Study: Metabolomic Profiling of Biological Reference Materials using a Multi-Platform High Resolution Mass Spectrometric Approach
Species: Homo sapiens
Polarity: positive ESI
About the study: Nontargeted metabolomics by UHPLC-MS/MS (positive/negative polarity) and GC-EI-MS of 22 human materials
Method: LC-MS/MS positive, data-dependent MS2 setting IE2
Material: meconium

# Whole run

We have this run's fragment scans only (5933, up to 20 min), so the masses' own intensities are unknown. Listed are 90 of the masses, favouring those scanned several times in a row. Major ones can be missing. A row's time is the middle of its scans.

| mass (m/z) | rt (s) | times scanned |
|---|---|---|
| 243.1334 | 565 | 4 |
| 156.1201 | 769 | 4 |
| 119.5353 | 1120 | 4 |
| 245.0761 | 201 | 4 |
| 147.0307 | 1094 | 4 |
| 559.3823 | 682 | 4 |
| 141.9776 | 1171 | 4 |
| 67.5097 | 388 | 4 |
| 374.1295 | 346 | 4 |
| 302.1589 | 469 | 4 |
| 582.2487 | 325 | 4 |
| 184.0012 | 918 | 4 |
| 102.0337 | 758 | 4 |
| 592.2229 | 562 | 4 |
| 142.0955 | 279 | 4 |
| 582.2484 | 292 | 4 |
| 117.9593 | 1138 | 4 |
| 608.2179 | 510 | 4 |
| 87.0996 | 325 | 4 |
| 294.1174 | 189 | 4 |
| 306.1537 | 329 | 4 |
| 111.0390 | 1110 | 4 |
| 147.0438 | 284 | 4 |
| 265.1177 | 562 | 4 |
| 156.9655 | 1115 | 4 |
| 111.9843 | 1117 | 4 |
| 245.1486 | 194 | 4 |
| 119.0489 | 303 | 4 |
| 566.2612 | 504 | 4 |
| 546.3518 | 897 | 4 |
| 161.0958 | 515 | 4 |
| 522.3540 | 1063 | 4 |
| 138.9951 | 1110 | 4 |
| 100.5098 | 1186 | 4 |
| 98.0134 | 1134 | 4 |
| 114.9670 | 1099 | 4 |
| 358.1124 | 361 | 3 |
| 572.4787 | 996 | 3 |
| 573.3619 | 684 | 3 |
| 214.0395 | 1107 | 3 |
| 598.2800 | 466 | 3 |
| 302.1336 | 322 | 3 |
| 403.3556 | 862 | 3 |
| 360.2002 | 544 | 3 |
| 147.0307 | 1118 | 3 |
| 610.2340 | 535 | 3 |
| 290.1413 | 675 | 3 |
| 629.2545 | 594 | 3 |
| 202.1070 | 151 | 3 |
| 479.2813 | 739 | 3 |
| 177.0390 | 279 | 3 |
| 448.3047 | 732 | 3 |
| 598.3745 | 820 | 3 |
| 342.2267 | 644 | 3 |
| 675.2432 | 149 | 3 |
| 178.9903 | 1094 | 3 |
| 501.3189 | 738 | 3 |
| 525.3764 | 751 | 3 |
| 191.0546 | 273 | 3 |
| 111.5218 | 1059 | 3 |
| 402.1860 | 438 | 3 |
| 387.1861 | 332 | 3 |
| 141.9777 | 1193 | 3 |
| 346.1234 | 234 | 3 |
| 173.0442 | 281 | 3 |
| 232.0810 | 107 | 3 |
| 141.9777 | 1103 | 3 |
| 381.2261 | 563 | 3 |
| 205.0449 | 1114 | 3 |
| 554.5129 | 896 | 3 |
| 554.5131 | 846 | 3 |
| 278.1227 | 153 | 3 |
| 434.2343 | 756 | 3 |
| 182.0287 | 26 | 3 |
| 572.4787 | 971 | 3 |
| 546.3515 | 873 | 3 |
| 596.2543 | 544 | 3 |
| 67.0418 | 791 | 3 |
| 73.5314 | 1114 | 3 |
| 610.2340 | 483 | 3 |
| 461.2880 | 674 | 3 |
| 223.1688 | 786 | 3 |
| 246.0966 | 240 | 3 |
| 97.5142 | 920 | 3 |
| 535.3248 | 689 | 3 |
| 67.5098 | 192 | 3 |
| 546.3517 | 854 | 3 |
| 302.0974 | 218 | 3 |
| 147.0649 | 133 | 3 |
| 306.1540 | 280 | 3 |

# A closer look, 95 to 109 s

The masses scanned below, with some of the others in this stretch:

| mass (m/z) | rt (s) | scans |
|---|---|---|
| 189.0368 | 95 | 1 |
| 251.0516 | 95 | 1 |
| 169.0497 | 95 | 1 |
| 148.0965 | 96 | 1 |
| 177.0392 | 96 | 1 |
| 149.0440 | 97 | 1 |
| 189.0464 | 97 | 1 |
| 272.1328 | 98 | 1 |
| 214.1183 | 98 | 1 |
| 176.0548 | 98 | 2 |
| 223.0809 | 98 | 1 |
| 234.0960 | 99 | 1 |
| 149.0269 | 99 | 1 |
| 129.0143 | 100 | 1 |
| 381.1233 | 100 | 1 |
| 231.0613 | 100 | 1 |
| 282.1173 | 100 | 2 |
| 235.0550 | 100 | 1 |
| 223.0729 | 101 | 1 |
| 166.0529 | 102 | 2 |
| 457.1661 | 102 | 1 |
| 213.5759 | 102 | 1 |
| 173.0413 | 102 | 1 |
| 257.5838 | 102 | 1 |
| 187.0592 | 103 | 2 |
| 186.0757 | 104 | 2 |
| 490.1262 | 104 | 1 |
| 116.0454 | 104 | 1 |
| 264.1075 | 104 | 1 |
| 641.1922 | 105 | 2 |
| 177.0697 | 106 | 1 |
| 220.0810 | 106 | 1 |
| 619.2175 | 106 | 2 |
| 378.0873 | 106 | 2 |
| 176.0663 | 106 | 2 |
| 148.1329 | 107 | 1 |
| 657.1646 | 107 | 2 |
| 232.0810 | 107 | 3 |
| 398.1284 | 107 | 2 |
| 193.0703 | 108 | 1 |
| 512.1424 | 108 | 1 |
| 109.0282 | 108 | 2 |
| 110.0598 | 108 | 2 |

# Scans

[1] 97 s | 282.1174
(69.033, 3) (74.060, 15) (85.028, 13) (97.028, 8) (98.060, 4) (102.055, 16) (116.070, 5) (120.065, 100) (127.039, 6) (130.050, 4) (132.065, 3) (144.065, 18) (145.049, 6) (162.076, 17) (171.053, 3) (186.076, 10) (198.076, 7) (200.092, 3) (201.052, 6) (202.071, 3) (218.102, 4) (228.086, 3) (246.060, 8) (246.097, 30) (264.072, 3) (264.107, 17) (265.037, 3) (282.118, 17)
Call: C10H20NO8+; most likely C10H19NO8 as [M+H]+. No structure assigned.
Ranked candidates for C10H19NO8 [M+H]+: CC(O)C(NC1OC(CO)C(O)C(O)C1O)C(=O)O: 0.40; CC(O)C(NC1(CO)OC(CO)C(O)C1O)C(=O)O: 0.04; O-(alpha-mannosyl)-threonine, CC(OC1OC(CO)C(O)C(O)C1O)C(N)C(=O)O: 0.04; not listed: 0.52
Assigned peaks: 74.060 C3H8NO+; 85.028 C4H5O2+; 97.028 C5H5O2+; 102.055 C4H8NO2+; 116.070 C5H10NO2+; 120.065 C4H10NO3+; 127.039 C6H7O3+; 144.065 C6H10NO3+; 145.049 C6H9O4+; 162.076 C6H12NO4+; 186.076 C8H12NO4+; 198.076 C9H12NO4+; 246.097 C10H16NO6+ (loss of 2 H2O); 264.107 C10H18NO7+ (loss of H2O); 282.118 C10H20NO8+ (precursor)

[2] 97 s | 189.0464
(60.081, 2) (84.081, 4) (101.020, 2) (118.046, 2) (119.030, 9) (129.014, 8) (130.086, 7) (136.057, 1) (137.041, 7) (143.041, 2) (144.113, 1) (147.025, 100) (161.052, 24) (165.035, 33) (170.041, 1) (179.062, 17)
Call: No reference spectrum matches. No formula scored well. Mass differences fit CO to 161.052.

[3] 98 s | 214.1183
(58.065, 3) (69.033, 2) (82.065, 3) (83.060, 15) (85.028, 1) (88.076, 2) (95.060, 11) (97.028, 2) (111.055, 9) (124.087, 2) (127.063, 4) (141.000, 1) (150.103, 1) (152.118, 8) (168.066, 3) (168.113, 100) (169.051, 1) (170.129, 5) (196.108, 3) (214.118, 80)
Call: C9H16N3O3+; most likely C9H15N3O3 as [M+H]+. No structure assigned. Class: Carboxylic acids and derivatives.
Ranked candidates for C9H15N3O3 [M+H]+: 2-(2-hydroxypropylamino)-3-(1H-imidazol-5-yl)propanoic acid, CC(O)CNC(Cc1cnc[nH]1)C(=O)O: 0.08; 2-(3-hydroxypropylamino)-3-(1H-imidazol-5-yl)propanoic acid, O=C(O)C(Cc1cnc[nH]1)NCCCO: 0.05; not listed: 0.87
Assigned peaks: 83.060 C4H7N2+; 95.060 C5H7N2+; 111.055 C5H7N2O+; 152.118 C8H14N3+ (loss of CH2O3); 168.113 C8H14N3O+ (loss of CH2O2); 170.129 C8H16N3O+ (loss of CO2); 214.118 C9H16N3O3+ (precursor)

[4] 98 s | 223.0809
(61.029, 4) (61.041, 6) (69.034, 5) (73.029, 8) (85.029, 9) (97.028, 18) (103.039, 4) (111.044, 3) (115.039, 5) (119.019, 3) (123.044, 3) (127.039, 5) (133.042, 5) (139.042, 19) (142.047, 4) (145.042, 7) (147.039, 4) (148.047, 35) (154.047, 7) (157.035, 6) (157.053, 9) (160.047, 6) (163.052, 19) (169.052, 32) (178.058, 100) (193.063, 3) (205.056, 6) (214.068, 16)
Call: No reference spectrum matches. No formula scored well. Fragments with one fitting formula: 115.039 C5H7O3+.

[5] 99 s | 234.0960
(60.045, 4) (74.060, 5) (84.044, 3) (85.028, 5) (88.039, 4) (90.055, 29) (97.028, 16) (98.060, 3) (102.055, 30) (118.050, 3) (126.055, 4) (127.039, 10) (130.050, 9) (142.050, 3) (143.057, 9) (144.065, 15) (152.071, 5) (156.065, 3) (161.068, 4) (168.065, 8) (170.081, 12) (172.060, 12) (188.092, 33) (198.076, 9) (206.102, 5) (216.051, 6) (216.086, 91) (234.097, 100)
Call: Ion formula C9H16NO6+; adduct and structure open. Class: Carboxylic acids and derivatives.
Assigned peaks: 60.045 C2H6NO+; 74.060 C3H8NO+; 85.028 C4H5O2+; 88.039 C3H6NO2+; 90.055 C3H8NO2+; 97.028 C5H5O2+; 102.055 C4H8NO2+; 126.055 C6H8NO2+; 127.039 C6H7O3+; 130.050 C5H8NO3+; 144.065 C6H10NO3+ (loss of C3H6O3); 152.071 C8H10NO2+; 168.065 C8H10NO3+; 170.081 C8H12NO3+ (loss of CH2O2 + H2O); 172.060 C7H10NO4+ (loss of C2H6O2); 188.092 C8H14NO4+ (loss of CH2O2); 198.076 C9H12NO4+ (loss of 2 H2O); 206.102 C8H16NO5+ (loss of CO); 216.086 C9H14NO5+ (loss of H2O); 234.097 C9H16NO6+ (precursor)

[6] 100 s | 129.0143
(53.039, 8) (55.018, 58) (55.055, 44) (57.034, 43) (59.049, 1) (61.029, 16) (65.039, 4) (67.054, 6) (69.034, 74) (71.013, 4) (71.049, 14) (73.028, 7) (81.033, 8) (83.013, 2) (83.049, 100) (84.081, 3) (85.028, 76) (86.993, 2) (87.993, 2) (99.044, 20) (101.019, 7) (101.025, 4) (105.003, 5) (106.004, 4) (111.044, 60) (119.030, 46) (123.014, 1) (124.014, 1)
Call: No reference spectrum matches. No formula scored well. Fragments with one fitting formula: 73.028 C3H5O2+, 61.029 C2H5O2+, 57.034 C3H5O+.

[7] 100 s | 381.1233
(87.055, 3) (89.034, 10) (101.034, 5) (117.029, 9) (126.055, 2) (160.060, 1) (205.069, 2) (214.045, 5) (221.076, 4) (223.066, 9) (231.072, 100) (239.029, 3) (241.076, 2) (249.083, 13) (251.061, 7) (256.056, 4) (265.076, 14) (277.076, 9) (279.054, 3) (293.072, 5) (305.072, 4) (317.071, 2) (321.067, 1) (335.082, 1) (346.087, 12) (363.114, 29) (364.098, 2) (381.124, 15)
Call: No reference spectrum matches. No formula scored well. Mass differences fit H2O to 363.114, H2O + NH3 to 346.087. Fragments with one fitting formula: 101.034 C3H5N2O2+.

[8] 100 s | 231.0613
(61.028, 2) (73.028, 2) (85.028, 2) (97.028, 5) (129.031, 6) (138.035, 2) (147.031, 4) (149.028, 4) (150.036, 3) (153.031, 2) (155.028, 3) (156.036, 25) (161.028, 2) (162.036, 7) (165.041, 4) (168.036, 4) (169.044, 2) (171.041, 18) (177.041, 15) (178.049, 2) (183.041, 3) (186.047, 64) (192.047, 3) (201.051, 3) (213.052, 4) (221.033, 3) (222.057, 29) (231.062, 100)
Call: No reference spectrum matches. No formula scored well. Mass differences fit C2H4O2 to 171.041. Fragments with one fitting formula: 97.028 C5H5O2+.

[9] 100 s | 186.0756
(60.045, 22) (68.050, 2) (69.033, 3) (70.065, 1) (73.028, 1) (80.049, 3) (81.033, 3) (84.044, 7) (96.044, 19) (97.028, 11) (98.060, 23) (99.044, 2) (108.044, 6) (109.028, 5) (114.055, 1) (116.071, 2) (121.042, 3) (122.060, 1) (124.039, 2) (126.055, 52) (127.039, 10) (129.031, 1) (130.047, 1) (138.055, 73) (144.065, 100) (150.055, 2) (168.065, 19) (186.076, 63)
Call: Ion formula C8H12NO4+; adduct and structure open. Class: Organooxygen compounds.
Assigned peaks: 60.045 C2H6NO+; 84.044 C4H6NO+; 96.044 C5H6NO+ (loss of C3H6O3); 97.028 C5H5O2+ (loss of C3H7NO2); 98.060 C5H8NO+ (loss of C3H4O3); 108.044 C6H6NO+ (loss of C2H6O3); 109.028 C6H5O2+ (loss of C2H7NO2); 126.055 C6H8NO2+ (loss of C2H4O2); 127.039 C6H7O3+ (loss of C2H5NO); 138.055 C7H8NO2+ (loss of CH4O2); 144.065 C6H10NO3+ (loss of C2H2O); 168.065 C8H10NO3+ (loss of H2O); 186.076 C8H12NO4+ (precursor)

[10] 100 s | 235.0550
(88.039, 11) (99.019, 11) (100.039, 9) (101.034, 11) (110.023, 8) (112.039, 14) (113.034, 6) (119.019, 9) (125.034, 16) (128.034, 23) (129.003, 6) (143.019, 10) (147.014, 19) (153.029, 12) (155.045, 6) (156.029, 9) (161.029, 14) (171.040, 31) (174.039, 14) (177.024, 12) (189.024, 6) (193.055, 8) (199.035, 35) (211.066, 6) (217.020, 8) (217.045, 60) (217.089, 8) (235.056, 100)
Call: Ion formula probably C7H11N2O7+. This scan alone may not settle the call.
Assigned peaks: 88.039 C3H6NO2+; 99.019 C3H3N2O2+; 100.039 C4H6NO2+; 101.034 C3H5N2O2+; 110.023 C5H4NO2+; 112.039 C5H6NO2+; 113.034 C4H5N2O2+; 125.034 C5H5N2O2+; 128.034 C5H6NO3+; 153.029 C6H5N2O3+; 155.045 C6H7N2O3+ (loss of CH4O4); 156.029 C6H6NO4+ (loss of CH5NO3); 171.040 C6H7N2O4+ (loss of CH2O2 + H2O); 174.039 C6H8NO5+ (loss of CH3NO2); 199.035 C7H7N2O5+ (loss of 2 H2O); 217.045 C7H9N2O6+ (loss of H2O); 235.056 C7H11N2O7+ (precursor)

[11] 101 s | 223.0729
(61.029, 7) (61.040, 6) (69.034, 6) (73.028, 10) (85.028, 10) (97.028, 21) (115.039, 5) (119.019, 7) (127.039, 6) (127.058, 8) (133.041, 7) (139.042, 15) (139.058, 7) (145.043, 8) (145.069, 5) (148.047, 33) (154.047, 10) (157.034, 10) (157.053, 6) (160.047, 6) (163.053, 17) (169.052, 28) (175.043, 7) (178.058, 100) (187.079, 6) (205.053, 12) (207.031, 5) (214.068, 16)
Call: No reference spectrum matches. No formula scored well. Mass differences fit C2H4O2 to 163.053. Fragments with one fitting formula: 127.039 C6H7O3+, 115.039 C5H7O3+, 97.028 C5H5O2+, 85.028 C4H5O2+, 73.028 C3H5O2+, 69.034 C4H5O+, 61.029 C2H5O2+.

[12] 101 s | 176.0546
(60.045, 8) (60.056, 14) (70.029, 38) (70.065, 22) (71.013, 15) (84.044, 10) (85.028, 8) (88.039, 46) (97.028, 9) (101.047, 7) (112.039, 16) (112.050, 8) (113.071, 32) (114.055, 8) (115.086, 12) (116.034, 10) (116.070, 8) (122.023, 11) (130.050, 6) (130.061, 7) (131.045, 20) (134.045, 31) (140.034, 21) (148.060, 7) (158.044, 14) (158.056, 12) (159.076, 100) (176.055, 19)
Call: Ion formula probably C6H10NO5+.
Assigned peaks: 60.045 C2H6NO+; 70.029 C3H4NO+; 70.065 C4H8N+; 71.013 C3H3O2+; 84.044 C4H6NO+ (loss of C2H4O4); 85.028 C4H5O2+ (loss of C2H5NO3); 88.039 C3H6NO2+ (loss of C3H4O3); 97.028 C5H5O2+ (loss of CH5NO3); 112.039 C5H6NO2+ (loss of CH2O2 + H2O); 114.055 C5H8NO2+ (loss of CH2O3); 116.034 C4H6NO3+ (loss of C2H4O2); 122.023 C6H4NO2+ (loss of 3 H2O); 130.050 C5H8NO3+ (loss of CH2O2); 134.045 C4H8NO4+ (loss of C2H2O); 140.034 C6H6NO3+ (loss of 2 H2O); 148.060 C5H10NO4+ (loss of CO); 158.044 C6H8NO4+ (loss of H2O); 176.055 C6H10NO5+ (precursor)

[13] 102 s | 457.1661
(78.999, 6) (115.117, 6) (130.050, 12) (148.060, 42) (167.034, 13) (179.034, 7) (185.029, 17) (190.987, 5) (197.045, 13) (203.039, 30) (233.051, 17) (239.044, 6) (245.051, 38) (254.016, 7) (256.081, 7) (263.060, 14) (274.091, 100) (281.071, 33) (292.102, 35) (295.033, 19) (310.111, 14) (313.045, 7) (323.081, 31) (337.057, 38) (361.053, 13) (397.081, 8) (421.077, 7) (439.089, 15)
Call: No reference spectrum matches. No formula scored well. Fragments with one fitting formula: 148.060 C5H10NO4+, 130.050 C5H8NO3+.

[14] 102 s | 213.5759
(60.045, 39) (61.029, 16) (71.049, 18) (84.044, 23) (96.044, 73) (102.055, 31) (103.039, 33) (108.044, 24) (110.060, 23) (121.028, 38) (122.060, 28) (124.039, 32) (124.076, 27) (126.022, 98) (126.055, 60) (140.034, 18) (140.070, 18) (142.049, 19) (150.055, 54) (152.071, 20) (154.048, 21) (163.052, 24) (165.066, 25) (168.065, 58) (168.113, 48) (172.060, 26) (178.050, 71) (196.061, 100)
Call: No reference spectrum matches. No formula scored well.

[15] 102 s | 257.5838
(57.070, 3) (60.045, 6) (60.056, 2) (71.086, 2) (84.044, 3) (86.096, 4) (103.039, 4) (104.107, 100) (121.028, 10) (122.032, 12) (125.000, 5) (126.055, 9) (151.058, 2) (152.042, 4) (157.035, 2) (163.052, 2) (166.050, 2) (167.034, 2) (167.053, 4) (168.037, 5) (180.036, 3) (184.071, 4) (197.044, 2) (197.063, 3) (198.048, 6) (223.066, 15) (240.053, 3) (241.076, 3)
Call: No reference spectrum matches. No formula scored well.

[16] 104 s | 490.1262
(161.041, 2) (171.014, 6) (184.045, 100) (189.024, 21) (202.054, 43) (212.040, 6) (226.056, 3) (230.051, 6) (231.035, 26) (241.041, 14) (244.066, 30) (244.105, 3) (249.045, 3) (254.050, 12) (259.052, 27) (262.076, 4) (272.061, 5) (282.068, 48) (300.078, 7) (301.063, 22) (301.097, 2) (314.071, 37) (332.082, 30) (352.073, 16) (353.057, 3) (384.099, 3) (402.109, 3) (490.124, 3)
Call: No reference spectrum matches. Ranked ion formulas (unconfirmed): C23H25NO9P+, score 0.30.

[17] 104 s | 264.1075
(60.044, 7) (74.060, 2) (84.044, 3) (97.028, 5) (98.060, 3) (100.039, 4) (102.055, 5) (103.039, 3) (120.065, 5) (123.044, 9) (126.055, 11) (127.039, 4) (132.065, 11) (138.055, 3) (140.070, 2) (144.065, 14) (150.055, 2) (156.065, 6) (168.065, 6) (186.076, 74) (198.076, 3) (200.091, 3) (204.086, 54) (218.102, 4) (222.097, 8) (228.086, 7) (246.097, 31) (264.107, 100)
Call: Appears at about the same time as scan 1, and the two masses fit one molecule, C10H19NO8, as [M+H]+ there and [M+H-H2O]+ here. So this ion is probably C10H18NO7+.
Assigned peaks: 60.044 C2H6NO+; 84.044 C4H6NO+; 97.028 C5H5O2+; 100.039 C4H6NO2+; 102.055 C4H8NO2+; 103.039 C4H7O3+; 120.065 C4H10NO3+; 123.044 C7H7O2+; 126.055 C6H8NO2+; 127.039 C6H7O3+; 132.065 C5H10NO3+; 144.065 C6H10NO3+; 156.065 C7H10NO3+; 168.065 C8H10NO3+; 186.076 C8H12NO4+ (loss of C2H6O3); 204.086 C8H14NO5+ (loss of C2H4O2); 218.102 C9H16NO5+ (loss of CH2O2); 222.097 C8H16NO6+ (loss of C2H2O); 228.086 C10H14NO5+ (loss of 2 H2O); 246.097 C10H16NO6+ (loss of H2O); 264.107 C10H18NO7+ (precursor)

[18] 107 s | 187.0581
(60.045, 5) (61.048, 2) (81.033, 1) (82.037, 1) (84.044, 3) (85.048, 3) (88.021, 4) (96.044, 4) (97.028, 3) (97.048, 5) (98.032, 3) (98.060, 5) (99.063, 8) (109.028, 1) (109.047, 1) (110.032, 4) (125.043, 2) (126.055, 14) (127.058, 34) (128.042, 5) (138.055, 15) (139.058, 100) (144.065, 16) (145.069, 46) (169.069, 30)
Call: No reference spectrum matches. No formula scored well.

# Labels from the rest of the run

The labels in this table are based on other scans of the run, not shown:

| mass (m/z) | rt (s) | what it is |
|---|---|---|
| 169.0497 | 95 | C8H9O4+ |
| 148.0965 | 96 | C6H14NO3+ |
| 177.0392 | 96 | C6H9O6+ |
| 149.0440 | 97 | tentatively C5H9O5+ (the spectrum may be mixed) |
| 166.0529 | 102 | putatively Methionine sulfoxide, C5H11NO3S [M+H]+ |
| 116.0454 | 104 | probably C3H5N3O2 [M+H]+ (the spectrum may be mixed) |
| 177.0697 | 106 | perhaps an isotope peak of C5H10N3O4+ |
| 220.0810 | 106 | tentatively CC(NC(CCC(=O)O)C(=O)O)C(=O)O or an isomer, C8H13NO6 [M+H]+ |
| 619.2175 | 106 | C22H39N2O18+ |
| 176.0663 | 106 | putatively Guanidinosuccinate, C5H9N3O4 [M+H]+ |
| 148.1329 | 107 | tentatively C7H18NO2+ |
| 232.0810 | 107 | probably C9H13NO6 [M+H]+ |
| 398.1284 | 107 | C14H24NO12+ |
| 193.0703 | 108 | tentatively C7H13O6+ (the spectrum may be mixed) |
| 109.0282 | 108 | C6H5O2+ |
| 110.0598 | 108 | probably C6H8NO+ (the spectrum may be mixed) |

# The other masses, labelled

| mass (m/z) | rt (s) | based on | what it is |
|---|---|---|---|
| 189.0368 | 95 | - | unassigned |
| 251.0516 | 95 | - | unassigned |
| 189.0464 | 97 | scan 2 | unassigned |
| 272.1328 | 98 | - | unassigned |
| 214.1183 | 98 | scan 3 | probably C9H15N3O3 [M+H]+ |
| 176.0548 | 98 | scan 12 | tentatively C6H10NO5+ |
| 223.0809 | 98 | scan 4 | unassigned |
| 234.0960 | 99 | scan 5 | C9H16NO6+ |
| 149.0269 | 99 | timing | probably [M+H-NH3]+ of the molecule that gives 166.0529 (putatively Methionine sulfoxide) |
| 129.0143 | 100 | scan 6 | unassigned |
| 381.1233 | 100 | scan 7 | unassigned |
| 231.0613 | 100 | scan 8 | unassigned |
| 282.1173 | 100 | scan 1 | probably C10H19NO8 [M+H]+ |
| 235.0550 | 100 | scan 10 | tentatively C7H11N2O7+ |
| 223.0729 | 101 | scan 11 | unassigned |
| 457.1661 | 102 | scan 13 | unassigned |
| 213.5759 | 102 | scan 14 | unassigned |
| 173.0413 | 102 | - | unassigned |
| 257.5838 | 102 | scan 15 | unassigned |
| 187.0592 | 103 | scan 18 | unassigned |
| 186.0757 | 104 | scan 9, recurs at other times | C8H12NO4+ (perhaps background, or a peak's tail) |
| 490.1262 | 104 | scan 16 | unassigned |
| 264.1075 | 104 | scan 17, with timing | probably [M+H-H2O]+ of the molecule that gives 282.1173 (C10H19NO8) |
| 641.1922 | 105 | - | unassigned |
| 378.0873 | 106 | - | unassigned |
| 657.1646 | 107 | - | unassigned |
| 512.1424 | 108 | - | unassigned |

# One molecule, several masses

- At 100 s, 2 masses probably come from one molecule, C10H19NO8: 282.1173 [M+H]+ and 264.1075 [M+H-H2O]+.
- At 102 s, 2 masses probably come from one molecule, putatively Methionine sulfoxide (C5H11NO3S): 166.0529 [M+H]+ and 149.0269 [M+H-NH3]+.